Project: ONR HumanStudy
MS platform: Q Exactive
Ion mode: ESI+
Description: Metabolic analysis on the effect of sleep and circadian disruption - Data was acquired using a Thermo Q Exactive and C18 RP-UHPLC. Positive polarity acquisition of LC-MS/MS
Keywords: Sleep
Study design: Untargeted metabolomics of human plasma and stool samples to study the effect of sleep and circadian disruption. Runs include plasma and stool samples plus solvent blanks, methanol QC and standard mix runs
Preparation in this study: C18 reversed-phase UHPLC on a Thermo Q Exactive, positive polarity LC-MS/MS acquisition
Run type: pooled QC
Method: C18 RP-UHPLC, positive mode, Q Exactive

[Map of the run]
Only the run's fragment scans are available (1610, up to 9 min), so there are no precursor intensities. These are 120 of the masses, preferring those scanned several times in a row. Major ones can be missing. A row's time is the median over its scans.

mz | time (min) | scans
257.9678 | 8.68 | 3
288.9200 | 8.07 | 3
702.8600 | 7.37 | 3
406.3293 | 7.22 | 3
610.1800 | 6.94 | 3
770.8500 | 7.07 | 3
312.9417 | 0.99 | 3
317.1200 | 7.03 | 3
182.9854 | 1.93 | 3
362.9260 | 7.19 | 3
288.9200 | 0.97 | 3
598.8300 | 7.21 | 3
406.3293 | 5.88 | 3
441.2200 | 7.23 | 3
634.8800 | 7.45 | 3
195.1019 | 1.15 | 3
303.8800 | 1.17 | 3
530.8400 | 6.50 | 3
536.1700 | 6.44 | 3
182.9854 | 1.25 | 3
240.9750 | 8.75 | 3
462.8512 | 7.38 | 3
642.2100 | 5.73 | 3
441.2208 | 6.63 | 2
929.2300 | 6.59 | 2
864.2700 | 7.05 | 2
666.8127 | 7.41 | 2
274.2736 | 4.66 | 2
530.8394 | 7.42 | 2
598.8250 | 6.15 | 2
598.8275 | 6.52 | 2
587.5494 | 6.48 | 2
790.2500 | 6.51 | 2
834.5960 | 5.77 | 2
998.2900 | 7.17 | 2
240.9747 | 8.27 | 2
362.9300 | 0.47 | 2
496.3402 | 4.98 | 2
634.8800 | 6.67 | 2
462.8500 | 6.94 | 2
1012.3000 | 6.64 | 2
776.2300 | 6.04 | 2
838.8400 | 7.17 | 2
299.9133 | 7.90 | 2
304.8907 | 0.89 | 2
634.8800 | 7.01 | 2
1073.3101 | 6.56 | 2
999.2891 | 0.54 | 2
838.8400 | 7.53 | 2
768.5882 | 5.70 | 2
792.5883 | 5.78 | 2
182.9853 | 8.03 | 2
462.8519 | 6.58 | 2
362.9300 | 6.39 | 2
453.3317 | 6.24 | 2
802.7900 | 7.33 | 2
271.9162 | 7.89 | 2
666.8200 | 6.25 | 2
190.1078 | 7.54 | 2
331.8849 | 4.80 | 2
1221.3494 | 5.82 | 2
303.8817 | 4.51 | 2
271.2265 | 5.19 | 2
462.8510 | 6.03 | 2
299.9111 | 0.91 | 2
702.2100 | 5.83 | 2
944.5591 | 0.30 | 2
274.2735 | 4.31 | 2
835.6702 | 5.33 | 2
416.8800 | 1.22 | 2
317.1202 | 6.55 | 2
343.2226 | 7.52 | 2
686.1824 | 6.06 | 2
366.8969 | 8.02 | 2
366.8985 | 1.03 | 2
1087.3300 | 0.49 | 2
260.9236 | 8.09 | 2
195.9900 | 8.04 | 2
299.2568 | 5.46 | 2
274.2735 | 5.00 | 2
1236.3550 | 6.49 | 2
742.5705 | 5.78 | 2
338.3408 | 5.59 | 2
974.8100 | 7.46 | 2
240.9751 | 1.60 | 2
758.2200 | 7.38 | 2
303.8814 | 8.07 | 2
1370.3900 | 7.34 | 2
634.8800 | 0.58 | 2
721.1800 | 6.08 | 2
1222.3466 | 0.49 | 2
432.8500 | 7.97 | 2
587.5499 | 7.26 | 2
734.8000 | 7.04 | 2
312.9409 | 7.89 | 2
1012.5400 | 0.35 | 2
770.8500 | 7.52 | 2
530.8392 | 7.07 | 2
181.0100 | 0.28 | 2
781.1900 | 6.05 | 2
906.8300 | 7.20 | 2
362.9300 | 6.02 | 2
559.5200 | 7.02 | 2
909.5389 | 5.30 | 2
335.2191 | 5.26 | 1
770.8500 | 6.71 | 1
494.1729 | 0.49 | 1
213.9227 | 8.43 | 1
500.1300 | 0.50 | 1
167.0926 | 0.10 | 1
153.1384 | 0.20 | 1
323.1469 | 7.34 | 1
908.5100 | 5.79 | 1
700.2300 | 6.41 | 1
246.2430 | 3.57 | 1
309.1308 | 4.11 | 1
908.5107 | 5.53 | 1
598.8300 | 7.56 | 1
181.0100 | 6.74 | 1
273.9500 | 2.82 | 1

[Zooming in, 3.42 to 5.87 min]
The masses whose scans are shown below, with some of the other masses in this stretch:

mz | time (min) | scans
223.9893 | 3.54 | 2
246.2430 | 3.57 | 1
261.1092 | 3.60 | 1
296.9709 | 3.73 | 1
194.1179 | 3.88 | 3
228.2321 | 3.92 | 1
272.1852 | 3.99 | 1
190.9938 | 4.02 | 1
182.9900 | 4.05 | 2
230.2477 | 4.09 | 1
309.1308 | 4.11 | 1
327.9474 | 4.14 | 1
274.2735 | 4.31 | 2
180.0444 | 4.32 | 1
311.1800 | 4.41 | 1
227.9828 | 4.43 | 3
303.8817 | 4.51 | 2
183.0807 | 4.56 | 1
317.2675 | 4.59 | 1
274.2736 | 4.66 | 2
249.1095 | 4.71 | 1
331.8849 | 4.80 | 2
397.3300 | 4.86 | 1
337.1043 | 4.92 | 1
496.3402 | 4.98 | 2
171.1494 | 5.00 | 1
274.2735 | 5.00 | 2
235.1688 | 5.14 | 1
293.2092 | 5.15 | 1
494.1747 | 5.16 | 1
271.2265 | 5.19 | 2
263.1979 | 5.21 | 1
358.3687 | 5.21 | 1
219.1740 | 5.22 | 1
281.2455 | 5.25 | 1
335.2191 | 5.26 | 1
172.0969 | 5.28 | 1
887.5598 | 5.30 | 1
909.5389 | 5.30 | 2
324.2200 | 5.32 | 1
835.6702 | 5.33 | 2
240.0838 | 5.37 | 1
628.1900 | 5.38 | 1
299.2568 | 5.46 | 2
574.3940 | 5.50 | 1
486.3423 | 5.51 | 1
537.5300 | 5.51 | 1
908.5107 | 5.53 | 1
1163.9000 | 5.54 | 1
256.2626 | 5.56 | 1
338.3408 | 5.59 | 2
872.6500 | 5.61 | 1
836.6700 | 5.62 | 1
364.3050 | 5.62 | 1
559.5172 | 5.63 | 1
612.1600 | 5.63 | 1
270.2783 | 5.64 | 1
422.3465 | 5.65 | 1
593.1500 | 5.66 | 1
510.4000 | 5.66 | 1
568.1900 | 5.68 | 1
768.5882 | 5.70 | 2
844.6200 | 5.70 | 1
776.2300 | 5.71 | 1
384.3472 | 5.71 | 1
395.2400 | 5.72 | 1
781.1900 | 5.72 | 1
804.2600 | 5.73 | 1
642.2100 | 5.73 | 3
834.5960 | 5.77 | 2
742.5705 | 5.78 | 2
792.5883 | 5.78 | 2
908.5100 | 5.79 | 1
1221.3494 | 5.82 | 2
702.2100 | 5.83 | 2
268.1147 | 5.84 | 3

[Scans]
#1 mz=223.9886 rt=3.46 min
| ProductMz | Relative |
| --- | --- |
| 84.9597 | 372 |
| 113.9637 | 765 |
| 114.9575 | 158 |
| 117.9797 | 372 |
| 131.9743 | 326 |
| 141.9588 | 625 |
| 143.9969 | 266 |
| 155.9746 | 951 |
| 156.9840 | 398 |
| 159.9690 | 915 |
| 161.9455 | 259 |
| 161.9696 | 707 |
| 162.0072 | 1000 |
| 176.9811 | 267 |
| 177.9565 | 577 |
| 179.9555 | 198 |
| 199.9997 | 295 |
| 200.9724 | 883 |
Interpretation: Likely inorganic or metal-containing ion.

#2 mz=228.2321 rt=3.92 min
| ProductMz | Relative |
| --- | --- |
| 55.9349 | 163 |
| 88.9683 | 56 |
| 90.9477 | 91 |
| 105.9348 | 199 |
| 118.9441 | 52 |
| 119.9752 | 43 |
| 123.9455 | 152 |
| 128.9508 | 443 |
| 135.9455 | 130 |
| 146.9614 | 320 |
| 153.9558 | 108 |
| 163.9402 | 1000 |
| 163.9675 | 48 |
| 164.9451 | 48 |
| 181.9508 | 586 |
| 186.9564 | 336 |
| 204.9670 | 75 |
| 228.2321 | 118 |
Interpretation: Likely inorganic or metal-containing ion.

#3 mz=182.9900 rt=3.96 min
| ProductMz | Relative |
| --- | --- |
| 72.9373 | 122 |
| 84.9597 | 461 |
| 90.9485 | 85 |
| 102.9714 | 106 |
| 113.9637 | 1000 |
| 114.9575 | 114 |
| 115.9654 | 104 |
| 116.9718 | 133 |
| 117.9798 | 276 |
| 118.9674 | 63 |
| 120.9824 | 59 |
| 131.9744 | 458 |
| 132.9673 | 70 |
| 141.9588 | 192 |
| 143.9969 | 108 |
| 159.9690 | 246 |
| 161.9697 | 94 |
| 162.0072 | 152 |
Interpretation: Likely inorganic or metal-containing ion.

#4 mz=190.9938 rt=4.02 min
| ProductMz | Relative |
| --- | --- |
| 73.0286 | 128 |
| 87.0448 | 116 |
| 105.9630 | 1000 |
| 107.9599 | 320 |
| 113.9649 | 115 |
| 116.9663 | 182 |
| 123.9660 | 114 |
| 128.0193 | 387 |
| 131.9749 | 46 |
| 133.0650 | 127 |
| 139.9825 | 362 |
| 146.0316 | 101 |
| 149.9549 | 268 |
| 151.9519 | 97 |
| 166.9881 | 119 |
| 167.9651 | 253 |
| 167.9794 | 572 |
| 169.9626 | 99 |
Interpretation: Likely inorganic or metal-containing ion. This scan alone may not settle the call.

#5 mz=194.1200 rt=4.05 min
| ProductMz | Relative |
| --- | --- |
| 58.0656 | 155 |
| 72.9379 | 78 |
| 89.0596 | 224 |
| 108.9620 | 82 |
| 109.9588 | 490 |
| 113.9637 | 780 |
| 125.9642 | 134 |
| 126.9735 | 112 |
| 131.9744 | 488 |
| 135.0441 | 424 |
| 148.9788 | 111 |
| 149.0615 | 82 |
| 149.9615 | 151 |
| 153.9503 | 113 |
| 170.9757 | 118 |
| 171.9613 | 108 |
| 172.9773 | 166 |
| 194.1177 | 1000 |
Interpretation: Neutral losses: C2H7N to 149.0615.

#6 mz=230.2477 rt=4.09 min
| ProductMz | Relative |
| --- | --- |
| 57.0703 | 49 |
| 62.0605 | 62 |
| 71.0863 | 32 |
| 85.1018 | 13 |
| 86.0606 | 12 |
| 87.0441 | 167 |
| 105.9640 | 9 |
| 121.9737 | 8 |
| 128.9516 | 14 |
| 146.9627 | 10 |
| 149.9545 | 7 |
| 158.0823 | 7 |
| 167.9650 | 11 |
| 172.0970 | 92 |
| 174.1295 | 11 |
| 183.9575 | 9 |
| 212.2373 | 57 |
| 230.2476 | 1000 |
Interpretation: Ion formula C14H32NO+; adduct and structure open. This scan alone may not settle the call.

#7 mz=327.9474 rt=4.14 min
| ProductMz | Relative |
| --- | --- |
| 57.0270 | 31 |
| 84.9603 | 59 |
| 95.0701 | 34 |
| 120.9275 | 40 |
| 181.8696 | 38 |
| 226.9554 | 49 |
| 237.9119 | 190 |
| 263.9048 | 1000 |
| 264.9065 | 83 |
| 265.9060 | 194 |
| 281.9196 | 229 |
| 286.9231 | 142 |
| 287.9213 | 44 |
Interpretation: Likely inorganic or metal-containing ion.

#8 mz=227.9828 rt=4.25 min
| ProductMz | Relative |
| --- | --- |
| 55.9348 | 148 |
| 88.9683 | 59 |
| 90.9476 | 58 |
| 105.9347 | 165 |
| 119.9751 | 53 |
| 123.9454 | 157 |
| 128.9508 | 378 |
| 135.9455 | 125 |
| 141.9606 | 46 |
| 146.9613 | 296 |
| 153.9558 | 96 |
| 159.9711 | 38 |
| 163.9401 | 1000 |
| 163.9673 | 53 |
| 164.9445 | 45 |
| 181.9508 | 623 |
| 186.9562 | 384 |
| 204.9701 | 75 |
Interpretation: Likely inorganic or metal-containing ion.

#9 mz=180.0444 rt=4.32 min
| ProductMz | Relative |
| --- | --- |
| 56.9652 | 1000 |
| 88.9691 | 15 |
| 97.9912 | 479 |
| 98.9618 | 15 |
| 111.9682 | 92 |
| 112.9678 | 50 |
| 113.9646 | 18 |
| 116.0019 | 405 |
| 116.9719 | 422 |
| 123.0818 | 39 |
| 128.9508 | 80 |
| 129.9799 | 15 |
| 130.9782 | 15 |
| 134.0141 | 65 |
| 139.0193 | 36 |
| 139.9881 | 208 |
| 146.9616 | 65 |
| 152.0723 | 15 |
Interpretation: Probably not a sample metabolite as such: calcium adduct ion, CaC6H10N3O+.

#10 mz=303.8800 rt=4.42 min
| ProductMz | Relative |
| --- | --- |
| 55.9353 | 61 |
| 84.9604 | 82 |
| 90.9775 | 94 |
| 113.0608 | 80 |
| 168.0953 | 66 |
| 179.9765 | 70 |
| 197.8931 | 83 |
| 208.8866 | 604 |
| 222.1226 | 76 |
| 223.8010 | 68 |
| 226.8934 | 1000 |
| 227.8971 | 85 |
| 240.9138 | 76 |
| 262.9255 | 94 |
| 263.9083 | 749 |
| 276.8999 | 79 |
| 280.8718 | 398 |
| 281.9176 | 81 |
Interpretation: Likely inorganic or metal-containing ion.

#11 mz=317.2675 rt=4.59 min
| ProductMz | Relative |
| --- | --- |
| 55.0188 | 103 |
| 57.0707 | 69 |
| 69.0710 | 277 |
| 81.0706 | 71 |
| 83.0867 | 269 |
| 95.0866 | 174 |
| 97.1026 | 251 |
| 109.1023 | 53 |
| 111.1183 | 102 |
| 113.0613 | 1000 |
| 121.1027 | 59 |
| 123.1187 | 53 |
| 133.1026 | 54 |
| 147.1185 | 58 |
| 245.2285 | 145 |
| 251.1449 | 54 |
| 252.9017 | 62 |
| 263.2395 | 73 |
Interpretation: Unknown.

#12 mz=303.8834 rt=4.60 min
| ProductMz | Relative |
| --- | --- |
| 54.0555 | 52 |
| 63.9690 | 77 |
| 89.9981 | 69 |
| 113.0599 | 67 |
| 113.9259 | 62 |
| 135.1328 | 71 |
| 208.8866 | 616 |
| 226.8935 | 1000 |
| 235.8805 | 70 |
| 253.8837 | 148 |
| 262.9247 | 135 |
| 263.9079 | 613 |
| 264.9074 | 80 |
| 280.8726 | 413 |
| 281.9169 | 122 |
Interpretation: Likely inorganic or metal-containing ion.

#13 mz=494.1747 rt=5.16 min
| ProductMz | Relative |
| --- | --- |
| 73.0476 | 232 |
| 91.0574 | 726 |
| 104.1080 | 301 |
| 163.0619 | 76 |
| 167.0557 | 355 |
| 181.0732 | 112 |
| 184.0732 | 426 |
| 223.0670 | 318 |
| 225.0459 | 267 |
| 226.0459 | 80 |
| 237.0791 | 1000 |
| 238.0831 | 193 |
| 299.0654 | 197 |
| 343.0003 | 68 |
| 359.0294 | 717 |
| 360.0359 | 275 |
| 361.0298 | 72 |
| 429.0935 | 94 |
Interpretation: Likely siloxane background ion.

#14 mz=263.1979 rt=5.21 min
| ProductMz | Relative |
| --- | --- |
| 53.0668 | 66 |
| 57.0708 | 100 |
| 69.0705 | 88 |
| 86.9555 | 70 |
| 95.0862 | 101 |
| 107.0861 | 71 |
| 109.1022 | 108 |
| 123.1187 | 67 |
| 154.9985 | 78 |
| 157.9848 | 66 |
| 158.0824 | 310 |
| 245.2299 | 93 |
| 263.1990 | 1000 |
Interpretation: Ion formula C15H28NaO2+; adduct and structure open. This ion alone may not settle the call.

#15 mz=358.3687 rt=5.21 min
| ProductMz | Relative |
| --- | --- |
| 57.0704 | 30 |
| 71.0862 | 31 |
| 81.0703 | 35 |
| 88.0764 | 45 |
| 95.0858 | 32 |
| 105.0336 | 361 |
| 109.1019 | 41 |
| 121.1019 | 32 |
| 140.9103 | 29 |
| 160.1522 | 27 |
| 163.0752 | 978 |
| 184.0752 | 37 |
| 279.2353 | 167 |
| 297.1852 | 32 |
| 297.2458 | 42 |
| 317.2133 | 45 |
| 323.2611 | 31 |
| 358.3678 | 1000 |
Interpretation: Ion formula C22H48NO2+; adduct and structure open.

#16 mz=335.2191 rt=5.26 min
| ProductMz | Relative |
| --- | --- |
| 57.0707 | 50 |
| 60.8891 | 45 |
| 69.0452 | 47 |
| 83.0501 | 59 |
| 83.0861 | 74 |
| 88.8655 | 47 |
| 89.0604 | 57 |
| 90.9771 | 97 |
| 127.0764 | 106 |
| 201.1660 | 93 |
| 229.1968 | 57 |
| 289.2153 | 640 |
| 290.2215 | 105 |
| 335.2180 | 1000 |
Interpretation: Ion formula probably C18H32NaO4+.
Assigned peaks: 335.2180 precursor; 289.2153 C17H30NaO2+ (loss of CH2O2); 127.0764 C7H11O2+; 83.0861 C6H11+; 83.0501 C5H7O+; 57.0707 C4H9+

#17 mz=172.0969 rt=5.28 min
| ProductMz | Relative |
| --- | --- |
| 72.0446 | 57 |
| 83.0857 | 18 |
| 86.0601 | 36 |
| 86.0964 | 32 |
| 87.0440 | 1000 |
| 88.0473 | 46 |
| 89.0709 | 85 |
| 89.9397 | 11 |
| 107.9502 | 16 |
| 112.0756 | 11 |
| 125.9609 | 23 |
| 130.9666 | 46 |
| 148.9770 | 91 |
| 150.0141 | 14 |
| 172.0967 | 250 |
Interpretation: Ion formula probably C8H14NO3+. This scan alone may not settle the call.
Assigned peaks: 172.0967 precursor; 87.0440 C4H7O2+ (loss of C4H7NO); 72.0446 C3H6NO+

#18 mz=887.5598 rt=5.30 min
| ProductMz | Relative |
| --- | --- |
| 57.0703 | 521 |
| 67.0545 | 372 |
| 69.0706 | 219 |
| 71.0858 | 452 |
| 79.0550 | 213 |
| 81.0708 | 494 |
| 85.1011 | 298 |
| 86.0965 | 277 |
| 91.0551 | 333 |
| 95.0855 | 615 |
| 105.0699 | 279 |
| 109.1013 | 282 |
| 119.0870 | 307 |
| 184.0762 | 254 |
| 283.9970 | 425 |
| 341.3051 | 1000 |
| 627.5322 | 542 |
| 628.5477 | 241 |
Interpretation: No annotation.

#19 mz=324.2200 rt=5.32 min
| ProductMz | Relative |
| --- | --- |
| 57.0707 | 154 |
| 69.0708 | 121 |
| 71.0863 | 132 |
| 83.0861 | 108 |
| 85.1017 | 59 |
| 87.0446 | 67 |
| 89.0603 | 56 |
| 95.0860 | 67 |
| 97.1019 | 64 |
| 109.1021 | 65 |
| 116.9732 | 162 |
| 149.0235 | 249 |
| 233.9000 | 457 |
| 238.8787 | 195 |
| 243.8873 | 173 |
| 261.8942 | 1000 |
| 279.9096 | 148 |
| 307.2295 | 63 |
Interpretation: No annotation.

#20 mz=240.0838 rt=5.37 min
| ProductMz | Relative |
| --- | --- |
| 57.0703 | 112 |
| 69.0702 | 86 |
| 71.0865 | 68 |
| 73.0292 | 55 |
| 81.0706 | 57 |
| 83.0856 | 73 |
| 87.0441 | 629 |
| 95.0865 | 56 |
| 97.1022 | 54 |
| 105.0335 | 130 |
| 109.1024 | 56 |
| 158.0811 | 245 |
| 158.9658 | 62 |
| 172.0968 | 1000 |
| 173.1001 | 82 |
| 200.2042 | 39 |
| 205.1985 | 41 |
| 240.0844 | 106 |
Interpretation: Ion formula probably C9H15NNaO5+. This ion alone may not settle the call.
Assigned peaks: 240.0844 precursor; 172.0968 C8H14NO3+ (loss of CHNaO2); 158.0811 C7H12NO3+ (loss of C2H3NaO2); 105.0335 C7H5O+; 97.1022 C7H13+; 95.0865 C7H11+; 87.0441 C4H7O2+; 83.0856 C6H11+; 81.0706 C6H9+; 73.0292 C3H5O2+; 71.0865 C5H11+; 69.0702 C5H9+; 57.0703 C4H9+

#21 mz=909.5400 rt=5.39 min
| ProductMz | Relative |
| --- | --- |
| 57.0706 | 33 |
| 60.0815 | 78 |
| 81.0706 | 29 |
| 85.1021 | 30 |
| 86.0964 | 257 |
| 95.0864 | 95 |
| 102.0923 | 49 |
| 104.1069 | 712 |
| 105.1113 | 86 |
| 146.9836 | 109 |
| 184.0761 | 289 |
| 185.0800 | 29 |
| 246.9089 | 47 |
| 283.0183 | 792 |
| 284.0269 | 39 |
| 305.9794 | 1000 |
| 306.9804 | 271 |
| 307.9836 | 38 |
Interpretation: Not annotated.

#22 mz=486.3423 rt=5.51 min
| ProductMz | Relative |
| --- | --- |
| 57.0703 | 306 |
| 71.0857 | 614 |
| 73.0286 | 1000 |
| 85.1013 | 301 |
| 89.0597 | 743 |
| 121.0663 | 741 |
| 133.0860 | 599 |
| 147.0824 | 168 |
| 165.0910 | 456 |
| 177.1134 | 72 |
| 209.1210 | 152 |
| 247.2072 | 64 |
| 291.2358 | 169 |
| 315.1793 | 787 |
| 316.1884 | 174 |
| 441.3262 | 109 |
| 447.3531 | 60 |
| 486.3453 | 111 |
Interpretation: Likely formula C26H44O7 ([M+NH4]+, ion C26H48NO7+).
Assigned peaks: 486.3453 precursor; 315.1793 C16H27O6+; 247.2072 C17H27O+; 209.1210 C15H15N+•; 165.0910 C10H13O2+; 85.1013 C6H13+; 73.0286 C3H5O2+; 71.0857 C5H11+; 57.0703 C4H9+

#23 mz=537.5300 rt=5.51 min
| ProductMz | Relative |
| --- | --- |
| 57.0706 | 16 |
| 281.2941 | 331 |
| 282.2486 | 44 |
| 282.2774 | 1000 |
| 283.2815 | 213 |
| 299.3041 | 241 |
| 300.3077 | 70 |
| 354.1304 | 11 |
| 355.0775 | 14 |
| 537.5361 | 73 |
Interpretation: Tentatively N-[2-(hexadecanoylamino)ethyl]hexadecanamide, CCCCCCCCCCCCCCCC(=O)NCCNC(=O)CCCCCCCCCCCCCCC or a related isomer (C34H68N2O2, [M+H]+). Class: Fatty Acyls.
Assigned peaks: 537.5361 precursor; 299.3041 C18H39N2O+; 282.2774 C18H36NO+; 281.2941 C18H37N2+

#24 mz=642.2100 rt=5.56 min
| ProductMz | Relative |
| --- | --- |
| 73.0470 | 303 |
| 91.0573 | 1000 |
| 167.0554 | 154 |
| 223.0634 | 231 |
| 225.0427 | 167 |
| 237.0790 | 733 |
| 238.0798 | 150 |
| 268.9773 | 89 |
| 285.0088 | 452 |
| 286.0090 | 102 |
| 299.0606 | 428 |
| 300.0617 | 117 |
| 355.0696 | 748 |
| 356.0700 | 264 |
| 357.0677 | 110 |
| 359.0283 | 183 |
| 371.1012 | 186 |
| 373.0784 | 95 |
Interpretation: Likely siloxane background ion.

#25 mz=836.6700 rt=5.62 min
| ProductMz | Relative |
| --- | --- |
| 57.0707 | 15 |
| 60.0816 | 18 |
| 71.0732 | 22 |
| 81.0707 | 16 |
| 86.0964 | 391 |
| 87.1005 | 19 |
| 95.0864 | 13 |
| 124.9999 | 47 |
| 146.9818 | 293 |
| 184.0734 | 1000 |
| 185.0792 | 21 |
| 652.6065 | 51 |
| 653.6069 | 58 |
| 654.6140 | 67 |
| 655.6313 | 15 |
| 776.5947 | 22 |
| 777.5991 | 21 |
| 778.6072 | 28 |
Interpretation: Ion formula probably C47H93N2NaO6P+. The selected precursor is its M+1 isotope peak.

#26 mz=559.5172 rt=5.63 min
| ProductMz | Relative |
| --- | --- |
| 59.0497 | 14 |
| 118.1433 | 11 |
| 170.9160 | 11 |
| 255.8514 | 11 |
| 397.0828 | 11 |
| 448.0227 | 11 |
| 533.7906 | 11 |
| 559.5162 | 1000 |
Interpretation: Ion formula C34H68N2NaO2+; adduct and structure open. This ion alone may not settle the call.

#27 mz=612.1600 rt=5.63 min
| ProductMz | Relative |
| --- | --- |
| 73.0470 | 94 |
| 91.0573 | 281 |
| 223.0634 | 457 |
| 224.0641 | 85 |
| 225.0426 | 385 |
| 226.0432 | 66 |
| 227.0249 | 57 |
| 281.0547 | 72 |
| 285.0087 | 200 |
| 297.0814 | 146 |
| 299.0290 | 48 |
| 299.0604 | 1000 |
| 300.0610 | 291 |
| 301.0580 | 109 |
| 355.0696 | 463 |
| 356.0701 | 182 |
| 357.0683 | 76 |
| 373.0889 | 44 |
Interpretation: Likely siloxane background ion.

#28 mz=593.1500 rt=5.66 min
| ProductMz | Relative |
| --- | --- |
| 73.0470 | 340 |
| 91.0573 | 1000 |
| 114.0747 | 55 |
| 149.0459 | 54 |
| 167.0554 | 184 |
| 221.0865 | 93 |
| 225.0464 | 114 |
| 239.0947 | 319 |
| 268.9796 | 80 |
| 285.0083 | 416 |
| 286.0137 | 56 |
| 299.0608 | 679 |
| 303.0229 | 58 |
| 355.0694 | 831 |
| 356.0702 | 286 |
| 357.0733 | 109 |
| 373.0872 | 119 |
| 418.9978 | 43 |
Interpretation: Likely siloxane background ion.

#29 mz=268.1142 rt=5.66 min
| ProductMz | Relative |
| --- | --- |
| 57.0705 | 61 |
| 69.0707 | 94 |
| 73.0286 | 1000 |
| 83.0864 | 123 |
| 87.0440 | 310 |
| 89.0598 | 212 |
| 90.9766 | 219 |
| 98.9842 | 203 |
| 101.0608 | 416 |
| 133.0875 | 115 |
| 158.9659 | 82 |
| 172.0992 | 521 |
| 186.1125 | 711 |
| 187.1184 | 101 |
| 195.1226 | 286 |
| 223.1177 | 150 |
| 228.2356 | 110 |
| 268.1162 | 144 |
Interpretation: Unknown.

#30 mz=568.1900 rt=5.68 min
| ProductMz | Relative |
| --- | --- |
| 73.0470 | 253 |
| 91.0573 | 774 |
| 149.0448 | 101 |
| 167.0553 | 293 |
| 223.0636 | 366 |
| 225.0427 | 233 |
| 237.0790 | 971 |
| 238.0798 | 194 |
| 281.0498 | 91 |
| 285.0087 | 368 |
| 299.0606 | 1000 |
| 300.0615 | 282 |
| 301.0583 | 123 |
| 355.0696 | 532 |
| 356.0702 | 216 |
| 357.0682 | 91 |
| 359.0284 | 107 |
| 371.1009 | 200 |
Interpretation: Likely siloxane background ion.

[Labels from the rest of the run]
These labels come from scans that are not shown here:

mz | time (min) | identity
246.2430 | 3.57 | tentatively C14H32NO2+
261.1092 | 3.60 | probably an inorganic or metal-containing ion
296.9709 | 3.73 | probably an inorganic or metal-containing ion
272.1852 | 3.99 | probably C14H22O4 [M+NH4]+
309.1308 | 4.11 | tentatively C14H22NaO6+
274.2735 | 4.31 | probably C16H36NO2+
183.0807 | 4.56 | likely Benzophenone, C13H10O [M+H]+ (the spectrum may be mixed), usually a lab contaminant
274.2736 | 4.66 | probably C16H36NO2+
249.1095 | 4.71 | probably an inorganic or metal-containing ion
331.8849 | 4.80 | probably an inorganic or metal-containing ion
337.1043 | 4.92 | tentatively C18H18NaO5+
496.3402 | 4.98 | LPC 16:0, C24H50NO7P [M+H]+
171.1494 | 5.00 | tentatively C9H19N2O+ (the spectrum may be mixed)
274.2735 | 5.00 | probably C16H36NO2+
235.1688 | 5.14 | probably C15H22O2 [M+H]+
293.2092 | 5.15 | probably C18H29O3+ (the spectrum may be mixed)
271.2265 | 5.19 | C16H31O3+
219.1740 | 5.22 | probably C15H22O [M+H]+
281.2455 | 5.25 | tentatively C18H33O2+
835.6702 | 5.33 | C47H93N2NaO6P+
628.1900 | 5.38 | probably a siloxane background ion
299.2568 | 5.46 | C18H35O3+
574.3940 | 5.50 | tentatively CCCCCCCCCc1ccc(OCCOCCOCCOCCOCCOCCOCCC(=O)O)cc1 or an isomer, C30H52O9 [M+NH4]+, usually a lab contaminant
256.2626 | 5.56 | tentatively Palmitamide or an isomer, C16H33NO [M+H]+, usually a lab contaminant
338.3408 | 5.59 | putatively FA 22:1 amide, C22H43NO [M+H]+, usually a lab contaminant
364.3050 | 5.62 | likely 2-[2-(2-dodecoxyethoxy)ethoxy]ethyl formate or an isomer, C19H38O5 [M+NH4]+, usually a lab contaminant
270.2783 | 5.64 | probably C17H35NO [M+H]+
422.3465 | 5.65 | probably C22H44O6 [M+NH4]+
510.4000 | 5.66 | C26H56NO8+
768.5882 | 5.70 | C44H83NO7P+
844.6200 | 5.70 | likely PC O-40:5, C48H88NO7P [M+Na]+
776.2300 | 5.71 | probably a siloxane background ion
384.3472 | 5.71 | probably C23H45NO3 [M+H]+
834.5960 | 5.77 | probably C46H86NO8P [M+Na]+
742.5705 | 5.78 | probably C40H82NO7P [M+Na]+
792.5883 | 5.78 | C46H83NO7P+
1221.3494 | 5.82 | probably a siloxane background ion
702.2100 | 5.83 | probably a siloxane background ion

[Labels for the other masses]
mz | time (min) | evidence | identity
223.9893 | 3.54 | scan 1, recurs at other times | probably an inorganic or metal-containing ion (perhaps background, or a peak's tail)
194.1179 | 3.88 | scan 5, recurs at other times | unknown (perhaps background, or a peak's tail)
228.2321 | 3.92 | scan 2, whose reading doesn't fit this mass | unknown
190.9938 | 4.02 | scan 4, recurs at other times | probably an inorganic or metal-containing ion (perhaps background, or a peak's tail)
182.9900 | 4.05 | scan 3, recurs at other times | probably an inorganic or metal-containing ion (perhaps background, or a peak's tail)
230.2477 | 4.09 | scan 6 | probably C14H32NO+
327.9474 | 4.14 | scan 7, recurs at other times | probably an inorganic or metal-containing ion (perhaps background, or a peak's tail)
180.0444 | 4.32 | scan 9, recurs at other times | probably a calcium adduct ion (perhaps background, or a peak's tail)
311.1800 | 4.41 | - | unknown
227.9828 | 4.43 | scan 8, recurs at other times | probably an inorganic or metal-containing ion (perhaps background, or a peak's tail)
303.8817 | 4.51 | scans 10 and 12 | probably an inorganic or metal-containing ion
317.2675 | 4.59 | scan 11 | unknown
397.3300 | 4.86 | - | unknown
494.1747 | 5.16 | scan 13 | probably a siloxane background ion
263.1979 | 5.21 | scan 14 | probably C15H28NaO2+
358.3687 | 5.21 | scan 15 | probably C22H48NO2+
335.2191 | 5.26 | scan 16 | tentatively C18H32NaO4+
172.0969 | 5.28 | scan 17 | tentatively C8H14NO3+
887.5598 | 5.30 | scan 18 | unknown
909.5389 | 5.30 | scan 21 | unknown
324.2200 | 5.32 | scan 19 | unknown
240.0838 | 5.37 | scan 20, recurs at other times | tentatively C9H15NNaO5+ (perhaps background, or a peak's tail)
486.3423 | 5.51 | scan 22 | probably C26H44O7 [M+NH4]+, in a PEG-type series, so probably a contaminant
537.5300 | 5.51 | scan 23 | tentatively N-[2-(hexadecanoylamino)ethyl]hexadecanamide or an isomer, C34H68N2O2 [M+H]+, usually a lab contaminant
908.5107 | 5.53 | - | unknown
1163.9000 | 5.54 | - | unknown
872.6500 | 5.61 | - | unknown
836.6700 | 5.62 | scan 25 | perhaps an isotope peak of C47H93N2NaO6P+
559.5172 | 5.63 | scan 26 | probably C34H68N2NaO2+
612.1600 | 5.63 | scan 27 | probably a siloxane background ion
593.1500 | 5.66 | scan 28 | probably a siloxane background ion
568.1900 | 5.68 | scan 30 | probably a siloxane background ion
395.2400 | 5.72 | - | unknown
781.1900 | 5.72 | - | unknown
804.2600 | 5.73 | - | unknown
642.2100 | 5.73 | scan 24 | probably a siloxane background ion
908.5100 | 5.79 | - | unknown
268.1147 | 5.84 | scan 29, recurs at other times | unknown (perhaps background, or a peak's tail)